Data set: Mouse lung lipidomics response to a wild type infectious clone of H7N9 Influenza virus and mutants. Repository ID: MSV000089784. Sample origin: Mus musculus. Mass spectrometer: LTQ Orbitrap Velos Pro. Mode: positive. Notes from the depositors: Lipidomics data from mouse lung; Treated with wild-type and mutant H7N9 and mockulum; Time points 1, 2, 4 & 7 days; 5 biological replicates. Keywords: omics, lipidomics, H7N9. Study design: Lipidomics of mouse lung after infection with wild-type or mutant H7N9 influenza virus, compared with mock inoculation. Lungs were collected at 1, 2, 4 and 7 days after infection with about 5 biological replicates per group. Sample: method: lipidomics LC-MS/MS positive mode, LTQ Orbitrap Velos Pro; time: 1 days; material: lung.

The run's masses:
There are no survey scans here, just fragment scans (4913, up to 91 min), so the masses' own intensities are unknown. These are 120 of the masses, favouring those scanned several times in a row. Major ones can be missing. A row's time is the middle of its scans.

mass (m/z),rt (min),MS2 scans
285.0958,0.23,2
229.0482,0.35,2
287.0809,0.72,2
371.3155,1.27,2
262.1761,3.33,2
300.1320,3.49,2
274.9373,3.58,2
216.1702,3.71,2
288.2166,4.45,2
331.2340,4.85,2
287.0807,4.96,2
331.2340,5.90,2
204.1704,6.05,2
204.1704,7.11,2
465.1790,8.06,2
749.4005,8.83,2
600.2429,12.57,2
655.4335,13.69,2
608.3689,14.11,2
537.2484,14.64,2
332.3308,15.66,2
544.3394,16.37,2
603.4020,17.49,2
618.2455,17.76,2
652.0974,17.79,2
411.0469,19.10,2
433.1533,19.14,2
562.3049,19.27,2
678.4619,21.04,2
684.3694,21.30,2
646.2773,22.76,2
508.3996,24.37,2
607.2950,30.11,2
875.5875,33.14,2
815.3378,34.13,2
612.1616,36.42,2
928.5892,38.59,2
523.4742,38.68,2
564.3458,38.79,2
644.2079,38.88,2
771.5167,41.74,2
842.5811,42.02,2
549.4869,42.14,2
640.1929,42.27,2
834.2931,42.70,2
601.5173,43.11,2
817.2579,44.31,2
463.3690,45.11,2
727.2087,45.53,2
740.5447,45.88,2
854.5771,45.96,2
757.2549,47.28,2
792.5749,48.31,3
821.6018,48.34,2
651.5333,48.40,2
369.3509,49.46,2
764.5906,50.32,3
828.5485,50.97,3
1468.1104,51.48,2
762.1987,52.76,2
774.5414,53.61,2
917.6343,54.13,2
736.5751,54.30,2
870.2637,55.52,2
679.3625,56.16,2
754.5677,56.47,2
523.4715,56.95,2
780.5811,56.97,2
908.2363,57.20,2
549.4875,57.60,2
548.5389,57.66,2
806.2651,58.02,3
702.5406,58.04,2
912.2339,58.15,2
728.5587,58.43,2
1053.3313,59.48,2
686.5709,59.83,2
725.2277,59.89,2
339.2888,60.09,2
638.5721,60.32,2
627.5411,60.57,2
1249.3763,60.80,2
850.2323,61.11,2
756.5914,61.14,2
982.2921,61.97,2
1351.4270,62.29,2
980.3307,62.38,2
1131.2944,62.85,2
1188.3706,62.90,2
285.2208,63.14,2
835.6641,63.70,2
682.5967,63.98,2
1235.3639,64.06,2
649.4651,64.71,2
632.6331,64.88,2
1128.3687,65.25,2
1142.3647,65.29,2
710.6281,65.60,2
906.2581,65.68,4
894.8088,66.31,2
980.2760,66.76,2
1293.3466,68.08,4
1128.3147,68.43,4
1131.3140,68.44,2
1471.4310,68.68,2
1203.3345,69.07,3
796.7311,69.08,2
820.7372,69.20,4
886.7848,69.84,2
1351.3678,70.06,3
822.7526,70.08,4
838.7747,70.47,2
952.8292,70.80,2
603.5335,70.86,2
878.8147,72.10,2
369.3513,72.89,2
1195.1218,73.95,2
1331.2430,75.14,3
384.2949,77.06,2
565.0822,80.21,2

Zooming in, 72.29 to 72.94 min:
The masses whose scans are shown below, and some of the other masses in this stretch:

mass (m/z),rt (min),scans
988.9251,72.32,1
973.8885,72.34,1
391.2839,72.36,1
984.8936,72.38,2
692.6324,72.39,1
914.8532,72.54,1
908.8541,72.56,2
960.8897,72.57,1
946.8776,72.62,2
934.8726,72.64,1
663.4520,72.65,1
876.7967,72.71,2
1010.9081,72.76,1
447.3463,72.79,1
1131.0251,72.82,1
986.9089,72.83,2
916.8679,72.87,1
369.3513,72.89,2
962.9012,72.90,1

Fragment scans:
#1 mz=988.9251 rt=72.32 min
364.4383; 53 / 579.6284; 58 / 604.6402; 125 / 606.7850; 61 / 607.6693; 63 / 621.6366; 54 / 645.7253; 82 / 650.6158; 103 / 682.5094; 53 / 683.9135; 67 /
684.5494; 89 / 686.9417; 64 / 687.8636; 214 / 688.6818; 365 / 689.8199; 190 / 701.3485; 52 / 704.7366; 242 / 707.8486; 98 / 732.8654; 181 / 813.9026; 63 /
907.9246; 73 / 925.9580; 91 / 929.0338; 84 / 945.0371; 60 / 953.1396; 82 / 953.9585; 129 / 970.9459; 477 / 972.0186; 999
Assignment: Ion formula probably C63H122NO6+.

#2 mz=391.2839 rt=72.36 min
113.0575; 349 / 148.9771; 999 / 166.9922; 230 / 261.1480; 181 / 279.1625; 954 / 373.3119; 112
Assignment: Ion formula probably C24H39O4+. Some main peaks are unassigned, so the spectrum may be mixed.

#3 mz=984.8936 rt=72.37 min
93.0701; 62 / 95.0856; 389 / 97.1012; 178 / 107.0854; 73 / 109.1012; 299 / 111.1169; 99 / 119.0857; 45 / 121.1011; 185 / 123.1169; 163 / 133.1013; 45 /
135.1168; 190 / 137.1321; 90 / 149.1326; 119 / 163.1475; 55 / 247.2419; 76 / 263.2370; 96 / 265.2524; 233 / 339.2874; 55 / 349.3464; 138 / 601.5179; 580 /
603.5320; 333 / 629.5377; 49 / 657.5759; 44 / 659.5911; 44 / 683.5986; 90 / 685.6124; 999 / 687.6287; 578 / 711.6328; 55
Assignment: Lipid: TG 60:4 (C63H114O6, [M+NH4]+).
Peaks: 93.0701 = C7H9+; 95.0856 = C7H11+; 97.1012 = C7H13+; 107.0854 = C8H11+; 109.1012 = C8H13+; 111.1169 = C8H15+; 119.0857 = C9H11+; 121.1011 = C9H13+; 123.1169 = C9H15+; 133.1013 = C10H13+; 135.1168 = C10H15+; 137.1321 = C10H17+; 149.1326 = C11H17+; 163.1475 = C12H19+; 247.2419 = C18H31+; 263.2370 = C18H31O+; 265.2524 = C18H33O+; 349.3464 = C24H45O+; 601.5179 = C39H69O4+; 603.5320 = C39H71O4+; 683.5986 = C45H79O4+; 685.6124 = C45H81O4+; 687.6287 = C45H83O4+

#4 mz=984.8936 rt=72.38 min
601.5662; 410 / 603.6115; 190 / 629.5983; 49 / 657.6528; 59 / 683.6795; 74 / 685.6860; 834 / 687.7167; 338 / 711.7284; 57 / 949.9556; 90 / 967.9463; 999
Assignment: Ion formula probably C63H118NO6+.

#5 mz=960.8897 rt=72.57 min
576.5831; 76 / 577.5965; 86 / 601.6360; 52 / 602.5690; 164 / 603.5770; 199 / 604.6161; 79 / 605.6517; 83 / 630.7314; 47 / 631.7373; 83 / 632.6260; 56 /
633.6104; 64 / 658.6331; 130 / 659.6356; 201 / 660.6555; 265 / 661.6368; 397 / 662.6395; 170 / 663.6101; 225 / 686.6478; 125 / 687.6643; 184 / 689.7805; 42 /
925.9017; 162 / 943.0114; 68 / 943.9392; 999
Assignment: Ion formula probably C61H118NO6+. A better scan would help confirm this.

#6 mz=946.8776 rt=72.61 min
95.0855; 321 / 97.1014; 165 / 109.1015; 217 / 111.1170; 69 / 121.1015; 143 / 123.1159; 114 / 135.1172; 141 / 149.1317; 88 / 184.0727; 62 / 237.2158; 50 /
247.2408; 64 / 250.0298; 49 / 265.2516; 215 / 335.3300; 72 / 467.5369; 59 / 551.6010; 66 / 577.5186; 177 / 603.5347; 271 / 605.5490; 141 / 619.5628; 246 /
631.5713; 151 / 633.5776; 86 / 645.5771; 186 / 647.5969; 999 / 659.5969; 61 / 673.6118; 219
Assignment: Lipid: TG 57:2 (C60H112O6, [M+NH4]+).
Peaks: 95.0855 = C7H11+; 97.1014 = C7H13+; 109.1015 = C8H13+; 111.1170 = C8H15+; 121.1015 = C9H13+; 123.1159 = C9H15+; 135.1172 = C10H15+; 149.1317 = C11H17+; 265.2516 = C18H33O+; 335.3300 = C23H43O+; 577.5186 = C37H69O4+; 603.5347 = C39H71O4+; 605.5490 = C39H73O4+; 647.5969 = C42H79O4+; 659.5969 = C43H79O4+; 673.6118 = C44H81O4+

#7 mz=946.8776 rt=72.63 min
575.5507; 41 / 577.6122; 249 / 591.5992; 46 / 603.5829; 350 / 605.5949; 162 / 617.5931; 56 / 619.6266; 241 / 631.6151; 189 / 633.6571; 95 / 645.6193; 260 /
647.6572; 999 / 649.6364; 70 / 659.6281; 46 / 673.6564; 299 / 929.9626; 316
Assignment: Ion formula probably C60H116NO6+.

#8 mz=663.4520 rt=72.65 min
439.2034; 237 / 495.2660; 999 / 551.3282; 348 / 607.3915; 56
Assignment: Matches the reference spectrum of Tris(2,4-di-tert-butylphenyl)phosphate. Formula C42H63O4P, ion [M+H]+, structure CC(C)(C)c1ccc(OP(=O)(Oc2ccc(C(C)(C)C)cc2C(C)(C)C)Oc2ccc(C(C)(C)C)cc2C(C)(C)C)c(C(C)(C)C)c1. Compound class: Organic acids and derivatives > Organic phosphoric acids and derivatives.
Peaks: 439.2034 = C26H32O4P+; 495.2660 = C30H40O4P+; 551.3282 = C34H48O4P+; 607.3915 = C38H56O4P+

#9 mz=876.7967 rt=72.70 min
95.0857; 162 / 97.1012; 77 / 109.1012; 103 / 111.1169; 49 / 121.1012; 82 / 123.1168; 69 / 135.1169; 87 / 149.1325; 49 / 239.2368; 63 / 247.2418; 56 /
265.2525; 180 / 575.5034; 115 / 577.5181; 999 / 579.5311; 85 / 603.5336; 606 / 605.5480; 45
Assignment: Lipid: TG 52:2 (C55H102O6, [M+NH4]+). Only the total of carbons and double bonds is known.
Peaks: 95.0857 = C7H11+; 97.1012 = C7H13+; 109.1012 = C8H13+; 111.1169 = C8H15+; 121.1012 = C9H13+; 123.1168 = C9H15+; 135.1169 = C10H15+; 149.1325 = C11H17+; 239.2368 = C16H31O+; 247.2418 = C18H31+; 265.2525 = C18H33O+; 575.5034 = C37H67O4+; 577.5181 = C37H69O4+; 603.5336 = C39H71O4+; 605.5480 = C39H73O4+

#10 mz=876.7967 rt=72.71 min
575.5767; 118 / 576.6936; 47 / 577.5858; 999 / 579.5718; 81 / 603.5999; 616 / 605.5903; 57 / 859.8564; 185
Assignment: Composition C55H106NO6+; not identified further. A better scan would help confirm this. Some main peaks are unassigned, so the spectrum may be mixed.

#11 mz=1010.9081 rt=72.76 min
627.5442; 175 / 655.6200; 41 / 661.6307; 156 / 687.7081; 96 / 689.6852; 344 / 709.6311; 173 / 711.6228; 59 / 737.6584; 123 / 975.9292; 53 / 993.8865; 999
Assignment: Composition C65H120NO6+; not identified further. Likely class: Glycerolipids.
Peaks: 661.6307 = C47H81O+; 689.6852 = C49H87N+•; 709.6311 = C44H85O6+; 993.8865 = C65H117O6+

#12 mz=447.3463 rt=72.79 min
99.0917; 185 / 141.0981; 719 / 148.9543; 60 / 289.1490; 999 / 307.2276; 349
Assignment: Ion formula probably C28H47O4+. Some main peaks are unassigned, so the spectrum may be mixed.

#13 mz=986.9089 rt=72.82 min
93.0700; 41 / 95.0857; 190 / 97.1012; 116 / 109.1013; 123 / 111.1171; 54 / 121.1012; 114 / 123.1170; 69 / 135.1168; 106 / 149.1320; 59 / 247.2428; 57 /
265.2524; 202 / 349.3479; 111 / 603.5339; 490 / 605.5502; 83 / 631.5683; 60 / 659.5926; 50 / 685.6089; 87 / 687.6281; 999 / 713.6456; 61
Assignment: triacylglycerol; TG 60:3; C63H116O6; [M+NH4]+.
Peaks: 93.0700 = C7H9+; 95.0857 = C7H11+; 97.1012 = C7H13+; 109.1013 = C8H13+; 111.1171 = C8H15+; 121.1012 = C9H13+; 123.1170 = C9H15+; 135.1168 = C10H15+; 149.1320 = C11H17+; 247.2428 = C18H31+; 265.2524 = C18H33O+; 349.3479 = C24H45O+; 603.5339 = C39H71O4+; 605.5502 = C39H73O4+; 631.5683 = C41H75O4+; 687.6281 = C45H83O4+; 713.6456 = C47H85O4+

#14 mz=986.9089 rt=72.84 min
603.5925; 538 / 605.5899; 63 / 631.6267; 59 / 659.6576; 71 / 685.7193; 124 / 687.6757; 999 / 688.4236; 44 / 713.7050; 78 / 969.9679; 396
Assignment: Composition C63H120NO6+; not identified further. A better scan would help confirm this.

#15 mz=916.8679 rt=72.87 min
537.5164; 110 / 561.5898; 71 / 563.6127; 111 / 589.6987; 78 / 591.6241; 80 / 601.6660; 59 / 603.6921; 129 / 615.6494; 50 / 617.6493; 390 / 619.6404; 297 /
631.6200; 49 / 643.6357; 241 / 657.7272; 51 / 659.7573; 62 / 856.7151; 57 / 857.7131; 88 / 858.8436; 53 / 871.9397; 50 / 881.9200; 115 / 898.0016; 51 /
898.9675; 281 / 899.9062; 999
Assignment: Ion formula probably C59H114NO5+.

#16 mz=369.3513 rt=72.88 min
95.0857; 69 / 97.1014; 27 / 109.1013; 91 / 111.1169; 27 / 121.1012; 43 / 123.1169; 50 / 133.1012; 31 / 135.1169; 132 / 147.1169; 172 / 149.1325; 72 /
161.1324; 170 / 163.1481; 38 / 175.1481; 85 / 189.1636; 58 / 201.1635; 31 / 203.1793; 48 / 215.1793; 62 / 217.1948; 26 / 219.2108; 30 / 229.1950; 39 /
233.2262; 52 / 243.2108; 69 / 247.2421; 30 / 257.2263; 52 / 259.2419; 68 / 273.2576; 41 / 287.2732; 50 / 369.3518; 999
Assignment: Composition C27H45+; not identified further. Likely class: Steroids and steroid derivatives.
Peaks: 95.0857 = C7H11+; 97.1014 = C7H13+; 109.1013 = C8H13+; 111.1169 = C8H15+; 121.1012 = C9H13+; 123.1169 = C9H15+; 133.1012 = C10H13+; 135.1169 = C10H15+; 147.1169 = C11H15+; 149.1325 = C11H17+; 161.1324 = C12H17+; 163.1481 = C12H19+; 175.1481 = C13H19+; 189.1636 = C14H21+; 201.1635 = C15H21+; 203.1793 = C15H23+; 215.1793 = C16H23+; 217.1948 = C16H25+; 219.2108 = C16H27+; 229.1950 = C17H25+; 233.2262 = C17H29+; 243.2108 = C18H27+; 247.2421 = C18H31+; 257.2263 = C19H29+; 259.2419 = C19H31+; 273.2576 = C20H33+; 287.2732 = C21H35+; 369.3518 = C27H45+ precursor

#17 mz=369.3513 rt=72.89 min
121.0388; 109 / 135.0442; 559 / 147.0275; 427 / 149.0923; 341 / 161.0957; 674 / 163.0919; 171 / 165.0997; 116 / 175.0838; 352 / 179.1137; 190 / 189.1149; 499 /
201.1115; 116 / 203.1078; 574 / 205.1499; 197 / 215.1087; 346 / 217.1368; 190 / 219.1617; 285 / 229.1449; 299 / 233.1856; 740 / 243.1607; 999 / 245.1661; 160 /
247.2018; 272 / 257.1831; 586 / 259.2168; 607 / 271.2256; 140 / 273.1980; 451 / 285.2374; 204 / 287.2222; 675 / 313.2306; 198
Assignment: Composition C27H45+; not identified further. A better scan would help confirm this. Some main peaks are unassigned, so the spectrum may be mixed.

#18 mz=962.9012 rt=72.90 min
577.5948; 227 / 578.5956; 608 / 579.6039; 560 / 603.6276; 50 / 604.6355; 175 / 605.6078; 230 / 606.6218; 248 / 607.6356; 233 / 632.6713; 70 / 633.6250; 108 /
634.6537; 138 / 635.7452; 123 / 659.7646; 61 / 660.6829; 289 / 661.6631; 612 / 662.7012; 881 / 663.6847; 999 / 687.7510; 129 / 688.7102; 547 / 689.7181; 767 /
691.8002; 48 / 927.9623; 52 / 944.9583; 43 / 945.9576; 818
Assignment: Ion formula probably C61H118NO6+. The selected precursor is its M+2 isotope peak.

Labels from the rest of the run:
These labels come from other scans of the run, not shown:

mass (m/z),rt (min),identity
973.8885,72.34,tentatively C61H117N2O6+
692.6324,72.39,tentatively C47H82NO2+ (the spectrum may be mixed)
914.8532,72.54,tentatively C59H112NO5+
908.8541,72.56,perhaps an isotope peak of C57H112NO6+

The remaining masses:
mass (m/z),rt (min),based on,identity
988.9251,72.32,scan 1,tentatively C63H122NO6+
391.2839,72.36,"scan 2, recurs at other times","tentatively C24H39O4+ (the spectrum may be mixed) (perhaps background, or a peak's tail)"
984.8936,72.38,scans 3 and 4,"TG 60:4, C63H114O6 [M+NH4]+"
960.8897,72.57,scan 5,tentatively C61H118NO6+
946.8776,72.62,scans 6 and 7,"TG 57:2, C60H112O6 [M+NH4]+"
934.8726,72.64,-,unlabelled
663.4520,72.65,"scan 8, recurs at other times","putatively Tris(2,4-di-tert-butylphenyl)phosphate, C42H63O4P [M+H]+, usually a lab contaminant (perhaps background, or a peak's tail)"
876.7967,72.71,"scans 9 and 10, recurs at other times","TG 52:2, C55H102O6 [M+NH4]+ (perhaps background, or a peak's tail)"
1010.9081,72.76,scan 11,C65H120NO6+
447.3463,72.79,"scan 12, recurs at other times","tentatively C28H47O4+ (the spectrum may be mixed) (perhaps background, or a peak's tail)"
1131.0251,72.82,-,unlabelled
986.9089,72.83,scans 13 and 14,"TG 60:3, C63H116O6 [M+NH4]+"
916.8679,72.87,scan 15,tentatively C59H114NO5+
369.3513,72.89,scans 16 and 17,C27H45+
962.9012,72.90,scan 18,perhaps an isotope peak of C61H118NO6+